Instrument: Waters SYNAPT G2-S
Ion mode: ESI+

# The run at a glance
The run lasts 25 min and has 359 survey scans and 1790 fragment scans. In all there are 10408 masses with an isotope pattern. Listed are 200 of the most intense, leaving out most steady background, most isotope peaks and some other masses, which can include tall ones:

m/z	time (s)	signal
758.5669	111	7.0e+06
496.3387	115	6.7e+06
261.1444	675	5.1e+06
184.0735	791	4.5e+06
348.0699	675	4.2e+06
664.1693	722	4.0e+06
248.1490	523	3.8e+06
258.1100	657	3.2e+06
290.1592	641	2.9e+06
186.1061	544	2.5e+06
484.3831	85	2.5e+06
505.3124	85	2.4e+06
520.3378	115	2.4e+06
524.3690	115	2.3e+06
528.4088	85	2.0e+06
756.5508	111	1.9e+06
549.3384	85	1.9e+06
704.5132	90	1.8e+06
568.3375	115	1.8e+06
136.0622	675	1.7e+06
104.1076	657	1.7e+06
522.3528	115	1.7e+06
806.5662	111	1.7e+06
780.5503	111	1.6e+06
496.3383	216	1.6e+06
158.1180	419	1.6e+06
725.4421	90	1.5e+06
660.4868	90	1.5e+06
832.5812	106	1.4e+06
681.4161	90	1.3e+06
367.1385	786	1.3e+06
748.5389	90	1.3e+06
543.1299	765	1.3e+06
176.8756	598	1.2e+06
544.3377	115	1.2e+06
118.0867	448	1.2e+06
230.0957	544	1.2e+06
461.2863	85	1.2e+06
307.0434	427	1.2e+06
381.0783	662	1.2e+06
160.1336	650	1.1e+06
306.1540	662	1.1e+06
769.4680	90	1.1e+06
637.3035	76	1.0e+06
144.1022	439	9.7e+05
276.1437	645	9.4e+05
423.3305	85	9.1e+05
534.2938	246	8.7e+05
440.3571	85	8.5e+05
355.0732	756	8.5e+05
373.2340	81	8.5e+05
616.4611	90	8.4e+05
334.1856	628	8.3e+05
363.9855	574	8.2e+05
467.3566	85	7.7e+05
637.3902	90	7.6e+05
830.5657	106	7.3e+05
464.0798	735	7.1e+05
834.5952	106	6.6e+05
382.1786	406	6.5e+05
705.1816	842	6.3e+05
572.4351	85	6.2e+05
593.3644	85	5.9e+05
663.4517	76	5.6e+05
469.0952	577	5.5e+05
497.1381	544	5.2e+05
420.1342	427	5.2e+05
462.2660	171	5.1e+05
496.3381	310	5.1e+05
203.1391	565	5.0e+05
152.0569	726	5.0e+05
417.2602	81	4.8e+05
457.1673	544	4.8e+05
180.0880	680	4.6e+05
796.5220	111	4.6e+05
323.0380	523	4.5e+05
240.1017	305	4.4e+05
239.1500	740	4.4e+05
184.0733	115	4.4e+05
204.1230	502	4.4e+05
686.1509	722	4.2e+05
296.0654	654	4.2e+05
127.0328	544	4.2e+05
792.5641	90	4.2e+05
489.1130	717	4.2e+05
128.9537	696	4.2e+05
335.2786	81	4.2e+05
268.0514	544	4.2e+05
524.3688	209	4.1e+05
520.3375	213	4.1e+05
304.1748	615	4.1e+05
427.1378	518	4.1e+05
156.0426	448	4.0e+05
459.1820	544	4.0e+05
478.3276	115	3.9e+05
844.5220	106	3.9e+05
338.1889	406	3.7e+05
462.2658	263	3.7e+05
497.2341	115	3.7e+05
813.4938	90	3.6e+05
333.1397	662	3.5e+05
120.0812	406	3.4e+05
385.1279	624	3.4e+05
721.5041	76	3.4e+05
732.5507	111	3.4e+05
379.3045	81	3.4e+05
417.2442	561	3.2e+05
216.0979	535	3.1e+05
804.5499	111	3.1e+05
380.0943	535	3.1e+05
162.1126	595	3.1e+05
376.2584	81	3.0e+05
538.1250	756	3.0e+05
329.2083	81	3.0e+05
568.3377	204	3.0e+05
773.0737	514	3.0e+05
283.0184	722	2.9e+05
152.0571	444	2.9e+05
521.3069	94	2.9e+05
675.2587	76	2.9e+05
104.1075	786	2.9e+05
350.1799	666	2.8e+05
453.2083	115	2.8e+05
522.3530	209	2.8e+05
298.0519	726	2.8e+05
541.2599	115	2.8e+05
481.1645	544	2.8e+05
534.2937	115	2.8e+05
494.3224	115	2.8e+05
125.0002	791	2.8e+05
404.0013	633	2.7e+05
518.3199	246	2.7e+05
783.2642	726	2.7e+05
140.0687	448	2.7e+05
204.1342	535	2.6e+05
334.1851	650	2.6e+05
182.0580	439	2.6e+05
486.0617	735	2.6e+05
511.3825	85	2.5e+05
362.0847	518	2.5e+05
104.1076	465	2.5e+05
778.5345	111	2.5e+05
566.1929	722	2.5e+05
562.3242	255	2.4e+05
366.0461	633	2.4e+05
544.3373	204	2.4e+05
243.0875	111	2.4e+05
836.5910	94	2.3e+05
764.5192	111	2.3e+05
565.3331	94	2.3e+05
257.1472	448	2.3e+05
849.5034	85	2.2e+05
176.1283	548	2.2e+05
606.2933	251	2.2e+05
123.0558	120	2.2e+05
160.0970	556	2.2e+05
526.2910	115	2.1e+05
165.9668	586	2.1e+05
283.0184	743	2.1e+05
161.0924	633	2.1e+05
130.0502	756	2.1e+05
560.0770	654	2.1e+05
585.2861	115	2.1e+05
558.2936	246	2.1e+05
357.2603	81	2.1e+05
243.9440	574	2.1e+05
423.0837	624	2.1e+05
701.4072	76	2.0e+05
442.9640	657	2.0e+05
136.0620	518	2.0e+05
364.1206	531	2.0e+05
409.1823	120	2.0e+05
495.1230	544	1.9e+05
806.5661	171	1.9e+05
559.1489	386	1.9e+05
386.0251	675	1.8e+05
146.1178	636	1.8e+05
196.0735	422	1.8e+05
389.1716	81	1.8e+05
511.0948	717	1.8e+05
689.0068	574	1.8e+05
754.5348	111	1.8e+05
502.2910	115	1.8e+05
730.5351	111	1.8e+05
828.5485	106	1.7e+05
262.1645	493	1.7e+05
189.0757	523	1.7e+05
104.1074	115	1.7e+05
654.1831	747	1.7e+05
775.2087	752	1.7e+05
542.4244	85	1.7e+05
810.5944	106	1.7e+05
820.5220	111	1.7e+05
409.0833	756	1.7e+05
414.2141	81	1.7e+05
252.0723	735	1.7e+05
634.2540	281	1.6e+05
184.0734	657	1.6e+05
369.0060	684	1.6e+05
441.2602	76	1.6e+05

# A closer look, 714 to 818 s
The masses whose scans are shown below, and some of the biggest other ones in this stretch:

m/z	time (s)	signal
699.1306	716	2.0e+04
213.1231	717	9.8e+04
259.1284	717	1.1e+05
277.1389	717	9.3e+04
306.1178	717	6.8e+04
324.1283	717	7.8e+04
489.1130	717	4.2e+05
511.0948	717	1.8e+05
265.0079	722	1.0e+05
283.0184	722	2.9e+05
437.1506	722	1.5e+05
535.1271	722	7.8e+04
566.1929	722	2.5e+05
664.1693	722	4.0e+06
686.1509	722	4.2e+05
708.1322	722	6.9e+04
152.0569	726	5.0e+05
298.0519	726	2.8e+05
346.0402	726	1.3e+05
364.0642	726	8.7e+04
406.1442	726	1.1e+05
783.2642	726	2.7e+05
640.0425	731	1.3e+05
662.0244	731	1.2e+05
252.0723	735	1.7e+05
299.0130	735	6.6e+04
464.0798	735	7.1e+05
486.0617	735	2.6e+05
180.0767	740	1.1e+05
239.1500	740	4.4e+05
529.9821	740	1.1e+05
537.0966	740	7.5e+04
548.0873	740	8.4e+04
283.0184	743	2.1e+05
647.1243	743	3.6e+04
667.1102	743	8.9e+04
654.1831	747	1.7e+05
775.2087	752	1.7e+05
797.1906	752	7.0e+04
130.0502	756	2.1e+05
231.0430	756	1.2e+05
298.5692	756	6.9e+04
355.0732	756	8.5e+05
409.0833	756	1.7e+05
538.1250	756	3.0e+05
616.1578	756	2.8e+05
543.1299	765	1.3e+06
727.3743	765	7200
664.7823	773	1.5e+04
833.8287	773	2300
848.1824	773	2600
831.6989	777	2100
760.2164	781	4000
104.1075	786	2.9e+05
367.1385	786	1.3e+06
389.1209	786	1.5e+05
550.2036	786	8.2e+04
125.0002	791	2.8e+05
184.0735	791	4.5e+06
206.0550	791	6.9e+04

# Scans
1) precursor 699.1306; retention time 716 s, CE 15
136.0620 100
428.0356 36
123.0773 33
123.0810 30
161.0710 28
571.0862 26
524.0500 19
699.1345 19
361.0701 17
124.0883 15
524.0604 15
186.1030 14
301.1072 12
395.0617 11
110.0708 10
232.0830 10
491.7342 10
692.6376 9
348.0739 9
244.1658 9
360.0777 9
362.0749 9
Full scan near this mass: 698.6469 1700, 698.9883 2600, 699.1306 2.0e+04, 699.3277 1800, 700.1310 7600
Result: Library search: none. No formula scored well. Small ions: 136.0620 C5H6N5+, 123.0810 C8H11O+. Often a marker: 136.0620 (protonated adenine); isomers are possible. The spectrum may be mixed.

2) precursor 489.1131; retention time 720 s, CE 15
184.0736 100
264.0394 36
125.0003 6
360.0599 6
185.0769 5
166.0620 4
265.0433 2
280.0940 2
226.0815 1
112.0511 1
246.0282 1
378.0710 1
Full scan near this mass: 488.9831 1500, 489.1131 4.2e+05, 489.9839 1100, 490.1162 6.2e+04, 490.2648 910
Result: Citicoline, C14H26N4O11P2, [M+H]+, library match (level 2). SMILES C[N+](C)(C)CCOP(=O)([O-])OP(=O)(O)OCC1OC(n2ccc(N)nc2=O)C(O)C1O.
Peak assignments:
- 360.0599 C12H15N3O8P+
- 246.0282 C7H9N3O5P+
- 184.0736 C5H15NO4P+ phosphocholine head group
- 166.0620 C7H8N3O2+
- 125.0003 C2H6O4P+
- 112.0511 C4H6N3O+

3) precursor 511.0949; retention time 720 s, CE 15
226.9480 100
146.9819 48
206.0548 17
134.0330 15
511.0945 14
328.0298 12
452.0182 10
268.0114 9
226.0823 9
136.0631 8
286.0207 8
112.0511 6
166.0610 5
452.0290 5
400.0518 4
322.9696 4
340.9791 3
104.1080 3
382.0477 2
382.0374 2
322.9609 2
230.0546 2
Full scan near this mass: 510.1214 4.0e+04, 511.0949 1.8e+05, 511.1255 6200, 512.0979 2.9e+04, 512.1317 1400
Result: Elutes with scan 2, and together they fit one molecule, C14H26N4O11P2, as [M+H]+ there and [M+Na]+ here. Level 3: C14H26N4O11P2 | [M+Na]+ | Citicoline or isomer | C[N+](C)(C)CCOP(=O)([O-])OP(=O)(O)OCC1OC(n2ccc(N)nc2=O)C(O)C1O.
Peak assignments:
- 511.0945 C14H26N4NaO11P2+ (precursor)
- 382.0477 C12H18NO9P2+
- 226.9480 C2H6NaO7P2+
- 226.0823 C9H12N3O4+
- 146.9819 C2H5NaO4P+
- 134.0330 C4H5N3NaO+
- 112.0511 C4H6N3O+
- 104.1080 C5H14NO+

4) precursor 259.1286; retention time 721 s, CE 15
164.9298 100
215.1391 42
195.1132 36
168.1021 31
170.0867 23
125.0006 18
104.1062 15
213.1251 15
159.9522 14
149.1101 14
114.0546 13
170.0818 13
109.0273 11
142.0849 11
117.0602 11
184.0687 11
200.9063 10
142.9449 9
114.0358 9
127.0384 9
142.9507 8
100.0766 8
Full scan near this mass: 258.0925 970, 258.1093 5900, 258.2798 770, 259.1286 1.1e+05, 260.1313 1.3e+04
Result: Ion formula C11H19N2O5+; adduct and structure open. This scan alone may not settle the call. Much of the strong signal is not assigned to this ion.

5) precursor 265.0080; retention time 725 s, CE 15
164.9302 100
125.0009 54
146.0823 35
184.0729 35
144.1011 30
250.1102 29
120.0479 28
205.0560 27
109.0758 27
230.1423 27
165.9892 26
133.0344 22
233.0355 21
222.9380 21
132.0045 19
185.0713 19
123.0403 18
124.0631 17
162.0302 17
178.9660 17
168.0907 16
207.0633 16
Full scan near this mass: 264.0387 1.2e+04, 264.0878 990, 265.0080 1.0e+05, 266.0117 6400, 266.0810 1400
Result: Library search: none. No formula scored well.

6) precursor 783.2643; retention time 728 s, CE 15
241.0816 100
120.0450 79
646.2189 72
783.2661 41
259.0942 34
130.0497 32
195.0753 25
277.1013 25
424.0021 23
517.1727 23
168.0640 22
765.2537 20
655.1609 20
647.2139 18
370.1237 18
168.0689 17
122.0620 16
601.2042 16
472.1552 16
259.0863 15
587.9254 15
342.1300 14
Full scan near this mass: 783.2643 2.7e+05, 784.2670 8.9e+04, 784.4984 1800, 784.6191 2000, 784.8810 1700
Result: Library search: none. No formula scored well. Small ions: 130.0497 C5H8NO3+.

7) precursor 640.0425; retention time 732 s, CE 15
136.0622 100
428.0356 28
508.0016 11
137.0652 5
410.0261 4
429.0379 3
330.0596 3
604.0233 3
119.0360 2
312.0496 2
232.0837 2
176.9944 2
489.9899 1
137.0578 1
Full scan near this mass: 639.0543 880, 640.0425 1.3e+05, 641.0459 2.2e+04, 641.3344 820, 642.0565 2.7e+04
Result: [M+H]+ of C15H24N5O17P3; a weak lead is Nc1ncnc2c1ncn2C1OC(COP(=O)(O)OP(=O)(O)OCC(O)C(O)C(O)C=O)C(O)C1OP(=O)(O)O or something close to it. Likely class: Purine nucleotides.
Peak assignments:
- 136.0622 C5H6N5+
Structure candidates for C15H24N5O17P3 [M+H]+, most likely first:
- Nc1ncnc2c1ncn2C1OC(COP(=O)(O)OP(=O)(O)OCC(O)C(O)C(O)C=O)C(O)C1OP(=O)(O)O (0.13)
- Nc1ncnc2c1ncn2C1OC(COP(=O)(O)OP(=O)(O)OCC2OC(O)C(O)C2O)C(O)C1OP(=O)(O)O (0.05)
- ADP-ribose 2'-phosphate, Nc1ncnc2c1ncn2C1OC(COP(=O)(O)OP(=O)(O)OC2OC(CO)C(O)C2O)C(O)C1OP(=O)(O)O (0.03)
- none of these (0.79)

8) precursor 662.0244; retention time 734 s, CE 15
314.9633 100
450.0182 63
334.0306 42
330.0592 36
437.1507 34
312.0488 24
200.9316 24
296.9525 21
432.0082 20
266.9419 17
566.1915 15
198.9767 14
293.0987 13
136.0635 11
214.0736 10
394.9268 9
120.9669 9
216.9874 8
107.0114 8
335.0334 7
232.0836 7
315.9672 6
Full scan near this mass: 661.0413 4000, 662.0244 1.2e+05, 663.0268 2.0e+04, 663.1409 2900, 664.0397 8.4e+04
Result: Appears at about the same time as scan 7, and together they fit one molecule, C15H24N5O17P3, as [M+H]+ there and [M+Na]+ here. From this scan alone: [M+Na]+ of C15H24N5O17P3; a weak lead is ADP-ribose 2'-phosphate, Nc1ncnc2c1ncn2C1OC(COP(=O)(O)OP(=O)(O)OC2OC(CO)C(O)C2O)C(O)C1OP(=O)(O)O or something close to it. Likely class: Purine nucleotides.
Peak assignments:
- 216.9874 C5H7NaO6P+
- 198.9767 C5H5NaO5P+
Structure candidates for C15H24N5O17P3 [M+Na]+, most likely first:
- ADP-ribose 2'-phosphate, Nc1ncnc2c1ncn2C1OC(COP(=O)(O)OP(=O)(O)OC2OC(CO)C(O)C2O)C(O)C1OP(=O)(O)O (0.18)
- none of these (0.82)

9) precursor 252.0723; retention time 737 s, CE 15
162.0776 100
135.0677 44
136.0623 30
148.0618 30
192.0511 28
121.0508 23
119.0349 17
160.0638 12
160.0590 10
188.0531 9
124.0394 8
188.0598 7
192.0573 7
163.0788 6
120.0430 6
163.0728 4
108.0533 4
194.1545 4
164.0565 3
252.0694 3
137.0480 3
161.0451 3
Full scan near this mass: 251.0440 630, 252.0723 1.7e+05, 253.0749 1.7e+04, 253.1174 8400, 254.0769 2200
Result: Ion formula C9H10N5O4+; adduct and structure open. Likely class: Carboxylic acids and derivatives.
Peak assignments:
- 192.0511 C7H6N5O2+
- 162.0776 C7H8N5+
- 148.0618 C6H6N5+
- 136.0623 C5H6N5+
- 135.0677 C6H7N4+
- 124.0394 C6H6NO2+

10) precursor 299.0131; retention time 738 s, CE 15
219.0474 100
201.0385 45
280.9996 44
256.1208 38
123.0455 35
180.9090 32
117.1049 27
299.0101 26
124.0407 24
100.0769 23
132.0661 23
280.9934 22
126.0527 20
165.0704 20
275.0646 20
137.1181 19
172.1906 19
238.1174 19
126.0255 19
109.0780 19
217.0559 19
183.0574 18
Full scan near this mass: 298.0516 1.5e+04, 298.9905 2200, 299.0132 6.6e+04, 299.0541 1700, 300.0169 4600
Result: [M+Na]+ of C6H13O10P; best candidate, uncertain: 6-phosphogluconic acid, O=C(O)C(O)C(O)C(O)C(O)COP(=O)(O)O. Much of the strong signal is not assigned to this ion.

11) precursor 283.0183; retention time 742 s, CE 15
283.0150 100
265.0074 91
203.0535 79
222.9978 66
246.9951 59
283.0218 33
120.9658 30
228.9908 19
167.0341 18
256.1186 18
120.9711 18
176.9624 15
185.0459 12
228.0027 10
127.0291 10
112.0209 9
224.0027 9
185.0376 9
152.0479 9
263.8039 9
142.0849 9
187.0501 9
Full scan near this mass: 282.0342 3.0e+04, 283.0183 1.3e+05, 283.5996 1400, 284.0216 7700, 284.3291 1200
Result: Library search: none. No formula scored well. Losses from the precursor: C2H4O2 to 222.9978, HPO3 to 203.0535, C6H10O5 to 120.9658.

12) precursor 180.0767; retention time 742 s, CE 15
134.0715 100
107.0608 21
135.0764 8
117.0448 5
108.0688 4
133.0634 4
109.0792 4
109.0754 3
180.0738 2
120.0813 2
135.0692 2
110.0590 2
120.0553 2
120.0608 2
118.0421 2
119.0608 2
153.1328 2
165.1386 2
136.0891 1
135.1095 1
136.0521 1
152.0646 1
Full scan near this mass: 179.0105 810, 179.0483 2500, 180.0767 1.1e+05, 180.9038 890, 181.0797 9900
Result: C8H10N3O2+; most likely C8H9N3O2 as [M+H]+. No structure assigned.
Peak assignments:
- 134.0715 C7H8N3+
- 117.0448 C7H5N2+
- 107.0608 C6H7N2+
Structure candidates for C8H9N3O2 [M+H]+, most likely first:
- 5,6,7,8-tetrahydropyrido[3,4-b]pyrazine-7-carboxylic acid, O=C(O)C1Cc2nccnc2CN1 (0.51)
- none of these (0.49)

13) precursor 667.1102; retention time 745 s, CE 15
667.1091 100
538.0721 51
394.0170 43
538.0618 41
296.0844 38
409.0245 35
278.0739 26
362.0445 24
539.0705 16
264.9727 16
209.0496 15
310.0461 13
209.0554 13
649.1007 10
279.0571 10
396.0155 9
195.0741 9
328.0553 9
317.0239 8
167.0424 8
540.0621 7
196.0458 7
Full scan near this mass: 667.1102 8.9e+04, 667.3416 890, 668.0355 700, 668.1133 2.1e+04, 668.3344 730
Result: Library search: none. No formula scored well. Losses from the precursor: C5H7NO3 to 538.0721.

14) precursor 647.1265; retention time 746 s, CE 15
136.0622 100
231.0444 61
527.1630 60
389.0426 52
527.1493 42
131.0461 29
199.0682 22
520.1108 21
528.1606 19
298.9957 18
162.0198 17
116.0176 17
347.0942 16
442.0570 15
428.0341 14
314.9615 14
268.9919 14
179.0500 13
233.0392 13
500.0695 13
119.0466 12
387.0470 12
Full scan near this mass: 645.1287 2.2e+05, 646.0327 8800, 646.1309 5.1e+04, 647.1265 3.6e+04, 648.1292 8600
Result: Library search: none. No formula scored well. Small ions: 136.0622 C5H6N5+. Often a marker: 136.0622 (protonated adenine); isomers are possible.

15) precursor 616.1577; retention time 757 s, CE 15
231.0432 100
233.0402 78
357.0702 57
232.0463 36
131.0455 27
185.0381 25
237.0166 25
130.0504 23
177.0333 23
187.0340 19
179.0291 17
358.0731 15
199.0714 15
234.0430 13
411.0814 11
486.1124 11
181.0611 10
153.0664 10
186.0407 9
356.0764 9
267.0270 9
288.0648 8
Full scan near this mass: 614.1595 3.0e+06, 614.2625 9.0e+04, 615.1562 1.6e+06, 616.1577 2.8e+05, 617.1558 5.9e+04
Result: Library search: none. No formula scored well. Small ions: 153.0664 C7H9N2O2+, 130.0504 C5H8NO3+.

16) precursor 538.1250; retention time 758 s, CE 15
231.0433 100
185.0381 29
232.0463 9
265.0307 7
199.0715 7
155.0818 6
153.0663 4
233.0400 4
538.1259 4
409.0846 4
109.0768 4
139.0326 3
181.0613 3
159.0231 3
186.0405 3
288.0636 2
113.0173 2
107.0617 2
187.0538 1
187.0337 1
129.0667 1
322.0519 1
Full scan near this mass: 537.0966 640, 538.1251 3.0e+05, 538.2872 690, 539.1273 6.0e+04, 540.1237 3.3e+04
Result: C18H28N5O10S2+; most likely C18H27N5O10S2 as [M+H]+. No structure assigned. Likely class: Carboxylic acids and derivatives.
Peak assignments:
- 538.1259 C18H28N5O10S2+ (precursor)
- 409.0846 C13H21N4O7S2+
- 199.0715 C8H11N2O4+
- 155.0818 C7H11N2O2+
- 153.0663 C7H9N2O2+

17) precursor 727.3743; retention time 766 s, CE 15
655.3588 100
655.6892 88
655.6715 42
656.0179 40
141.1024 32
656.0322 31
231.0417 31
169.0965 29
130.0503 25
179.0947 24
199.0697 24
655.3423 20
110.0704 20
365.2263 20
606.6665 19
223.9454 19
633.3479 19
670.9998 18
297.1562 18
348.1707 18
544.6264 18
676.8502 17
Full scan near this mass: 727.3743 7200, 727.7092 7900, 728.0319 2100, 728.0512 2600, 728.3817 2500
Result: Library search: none. No formula scored well. Small ions: 141.1024 C7H13N2O+, 130.0503 C5H8NO3+. The spectrum may be mixed.

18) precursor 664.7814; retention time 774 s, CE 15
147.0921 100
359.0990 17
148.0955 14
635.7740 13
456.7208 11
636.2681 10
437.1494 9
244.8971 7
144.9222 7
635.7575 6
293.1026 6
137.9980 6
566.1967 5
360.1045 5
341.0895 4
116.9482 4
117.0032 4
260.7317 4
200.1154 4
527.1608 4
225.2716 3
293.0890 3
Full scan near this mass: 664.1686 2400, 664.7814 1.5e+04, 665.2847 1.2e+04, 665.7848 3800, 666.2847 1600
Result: Reads as multiply charged ion. This ion alone may not settle the call. The spectrum may be mixed.

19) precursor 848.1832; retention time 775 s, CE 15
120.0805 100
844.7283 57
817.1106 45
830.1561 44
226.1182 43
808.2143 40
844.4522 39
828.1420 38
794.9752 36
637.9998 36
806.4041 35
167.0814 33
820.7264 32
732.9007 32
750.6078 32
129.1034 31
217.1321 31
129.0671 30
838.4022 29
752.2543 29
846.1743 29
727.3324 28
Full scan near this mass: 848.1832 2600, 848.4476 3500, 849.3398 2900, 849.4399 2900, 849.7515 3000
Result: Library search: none. No formula scored well. Small ions: 120.0805 C8H10N+. Often a marker: 120.0805 (phenylalanine immonium); isomers are possible. The spectrum may be mixed.

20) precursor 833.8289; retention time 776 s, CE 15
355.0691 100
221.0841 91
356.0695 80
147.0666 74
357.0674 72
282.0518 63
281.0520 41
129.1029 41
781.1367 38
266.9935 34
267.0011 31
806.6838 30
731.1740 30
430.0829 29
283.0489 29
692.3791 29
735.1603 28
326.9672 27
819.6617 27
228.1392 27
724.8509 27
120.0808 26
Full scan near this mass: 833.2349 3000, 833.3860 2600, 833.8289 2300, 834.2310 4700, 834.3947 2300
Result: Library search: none. No formula scored well. Small ions: 129.1029 C6H13N2O+, 120.0808 C8H10N+. Often a marker: 120.0808 (phenylalanine immonium); isomers are possible. The spectrum may be mixed.

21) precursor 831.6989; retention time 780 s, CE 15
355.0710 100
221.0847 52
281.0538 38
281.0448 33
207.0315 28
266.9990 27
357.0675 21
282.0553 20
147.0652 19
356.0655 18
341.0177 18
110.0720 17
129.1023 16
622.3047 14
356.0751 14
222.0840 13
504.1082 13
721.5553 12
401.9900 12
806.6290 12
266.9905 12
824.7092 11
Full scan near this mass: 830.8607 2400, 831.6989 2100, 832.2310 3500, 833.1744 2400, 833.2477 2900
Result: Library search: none. No formula scored well. Small ions: 129.1023 C6H13N2O+. The spectrum may be mixed.

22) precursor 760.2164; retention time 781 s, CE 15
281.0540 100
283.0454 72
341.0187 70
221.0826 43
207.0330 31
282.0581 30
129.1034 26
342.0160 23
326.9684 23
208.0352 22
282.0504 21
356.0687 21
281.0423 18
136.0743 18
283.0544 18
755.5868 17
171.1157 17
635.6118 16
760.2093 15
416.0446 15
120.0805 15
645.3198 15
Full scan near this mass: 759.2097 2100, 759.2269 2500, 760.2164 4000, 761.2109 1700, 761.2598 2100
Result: Reads as siloxane background ion. This scan alone may not settle the call. The spectrum may be mixed.

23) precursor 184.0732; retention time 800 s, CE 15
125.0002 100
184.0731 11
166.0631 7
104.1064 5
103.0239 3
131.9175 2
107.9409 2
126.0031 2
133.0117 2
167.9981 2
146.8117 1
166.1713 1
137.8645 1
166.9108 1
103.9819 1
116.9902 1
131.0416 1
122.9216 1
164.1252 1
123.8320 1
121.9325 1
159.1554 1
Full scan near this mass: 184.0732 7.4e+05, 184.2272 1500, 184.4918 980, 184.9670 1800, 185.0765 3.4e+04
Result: Ion formula probably C5H15NO4P+. This scan alone may not settle the call.
Peak assignments:
- 184.0731 C5H15NO4P+ (precursor)
- 166.0631 C5H13NO3P+
- 125.0002 C2H6O4P+
- 104.1064 C5H14NO+
Structure candidates for C5H14NO4P [M+H]+, most likely first:
- Phosphocholine, C[N+](C)(C)CCOP(=O)([O-])O (0.21)
- none of these (0.79)

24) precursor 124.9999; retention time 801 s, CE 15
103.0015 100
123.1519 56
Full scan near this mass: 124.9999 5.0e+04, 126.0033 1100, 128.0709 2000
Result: Appears at about the same time as scan 23, whose fragments include this mass, so it may be a piece formed before the scan. Without that clue: Ion formula probably C2H6O4P+. May be an in-source fragment. Much of the strong signal is not assigned to this ion.

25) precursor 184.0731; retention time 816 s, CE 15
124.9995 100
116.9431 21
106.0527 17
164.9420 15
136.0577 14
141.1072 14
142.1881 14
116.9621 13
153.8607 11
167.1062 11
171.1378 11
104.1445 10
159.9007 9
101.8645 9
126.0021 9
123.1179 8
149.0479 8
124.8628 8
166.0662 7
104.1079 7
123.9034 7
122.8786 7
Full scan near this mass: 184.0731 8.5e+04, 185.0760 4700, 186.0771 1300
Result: Ion formula probably C5H15NO4P+. Much of the strong signal is not assigned to this ion.

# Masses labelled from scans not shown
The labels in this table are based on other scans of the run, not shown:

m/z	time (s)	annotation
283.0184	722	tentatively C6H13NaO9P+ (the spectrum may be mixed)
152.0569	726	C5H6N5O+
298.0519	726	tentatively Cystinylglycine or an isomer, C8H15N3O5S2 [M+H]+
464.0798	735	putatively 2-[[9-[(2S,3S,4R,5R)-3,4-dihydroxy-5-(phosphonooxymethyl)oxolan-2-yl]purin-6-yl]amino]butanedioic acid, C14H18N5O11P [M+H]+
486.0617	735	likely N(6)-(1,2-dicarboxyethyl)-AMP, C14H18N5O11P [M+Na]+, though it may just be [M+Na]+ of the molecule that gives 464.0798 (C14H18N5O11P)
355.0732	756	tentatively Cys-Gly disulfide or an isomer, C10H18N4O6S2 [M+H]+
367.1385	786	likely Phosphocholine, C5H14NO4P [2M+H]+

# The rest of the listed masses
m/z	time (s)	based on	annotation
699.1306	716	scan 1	not assigned
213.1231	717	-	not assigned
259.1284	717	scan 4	probably C11H19N2O5+ (the spectrum may be mixed)
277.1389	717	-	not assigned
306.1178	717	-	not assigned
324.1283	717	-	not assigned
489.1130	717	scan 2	putatively Citicoline, C14H26N4O11P2 [M+H]+
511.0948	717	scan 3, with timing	probably [M+Na]+ of the molecule that gives 489.1130 (putatively Citicoline)
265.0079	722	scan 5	not assigned
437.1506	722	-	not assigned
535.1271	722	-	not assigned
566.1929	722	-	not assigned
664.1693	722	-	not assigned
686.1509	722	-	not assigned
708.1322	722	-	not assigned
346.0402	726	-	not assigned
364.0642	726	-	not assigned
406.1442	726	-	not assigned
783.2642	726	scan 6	not assigned
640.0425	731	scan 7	tentatively Nc1ncnc2c1ncn2C1OC(COP(=O)(O)OP(=O)(O)OCC(O)C(O)C(O)C=O)C(O)C1OP(=O)(O)O or an isomer, C15H24N5O17P3 [M+H]+
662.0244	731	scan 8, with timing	tentatively ADP-ribose 2'-phosphate or an isomer, C15H24N5O17P3 [M+Na]+, though it may just be [M+Na]+ of the molecule that gives 640.0425 (C15H24N5O17P3)
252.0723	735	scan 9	C9H10N5O4+
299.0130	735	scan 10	tentatively 6-phosphogluconic acid, C6H13O10P [M+Na]+ (the spectrum may be mixed)
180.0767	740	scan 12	probably C8H9N3O2 [M+H]+
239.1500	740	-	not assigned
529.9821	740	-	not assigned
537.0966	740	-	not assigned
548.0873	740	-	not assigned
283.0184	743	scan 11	not assigned
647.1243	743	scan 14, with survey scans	probably an isotope peak of 645.1287
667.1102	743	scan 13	not assigned
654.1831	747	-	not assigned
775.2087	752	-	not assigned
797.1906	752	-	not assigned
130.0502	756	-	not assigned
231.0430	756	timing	probably an in-source fragment of the molecule that gives 538.1250 (C18H27N5O10S2)
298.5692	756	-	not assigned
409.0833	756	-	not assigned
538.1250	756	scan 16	probably C18H27N5O10S2 [M+H]+
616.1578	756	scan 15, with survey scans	probably an isotope peak of 613.1575
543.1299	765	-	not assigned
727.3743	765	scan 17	not assigned
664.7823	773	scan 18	probably a multiply charged ion
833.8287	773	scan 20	not assigned
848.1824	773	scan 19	not assigned
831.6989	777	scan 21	not assigned
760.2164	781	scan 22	probably a siloxane background ion
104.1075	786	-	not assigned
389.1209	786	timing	probably [2M+Na]+ of the molecule that gives 367.1385 (likely Phosphocholine)
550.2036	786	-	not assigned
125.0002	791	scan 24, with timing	C2H6O4P+, probably an in-source fragment of the molecule that gives 184.0735 (tentatively C5H14NO4P)
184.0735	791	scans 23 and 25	tentatively C5H15NO4P+, which with 206.0550 and 125.0002 fits [M+H]+ of C5H14NO4P
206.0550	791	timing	probably [M+Na]+ of the molecule that gives 184.0735 (tentatively C5H14NO4P)

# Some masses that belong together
- At 717 s, 2 masses probably come from one molecule, putatively Citicoline (C14H26N4O11P2): 489.1130 [M+H]+ and 511.0948 [M+Na]+.
- At 756 s, 2 masses probably come from one molecule, C18H27N5O10S2: 538.1250 [M+H]+ and 231.0430 fragment.
- At 786 s, 2 masses probably come from one molecule, likely Phosphocholine (C5H14NO4P): 367.1385 [2M+H]+ and 389.1209 [2M+Na]+.
- At 791 s, 3 masses probably come from one molecule, C5H14NO4P: 184.0735 [M+H]+, 206.0550 [M+Na]+ and 125.0002 fragment.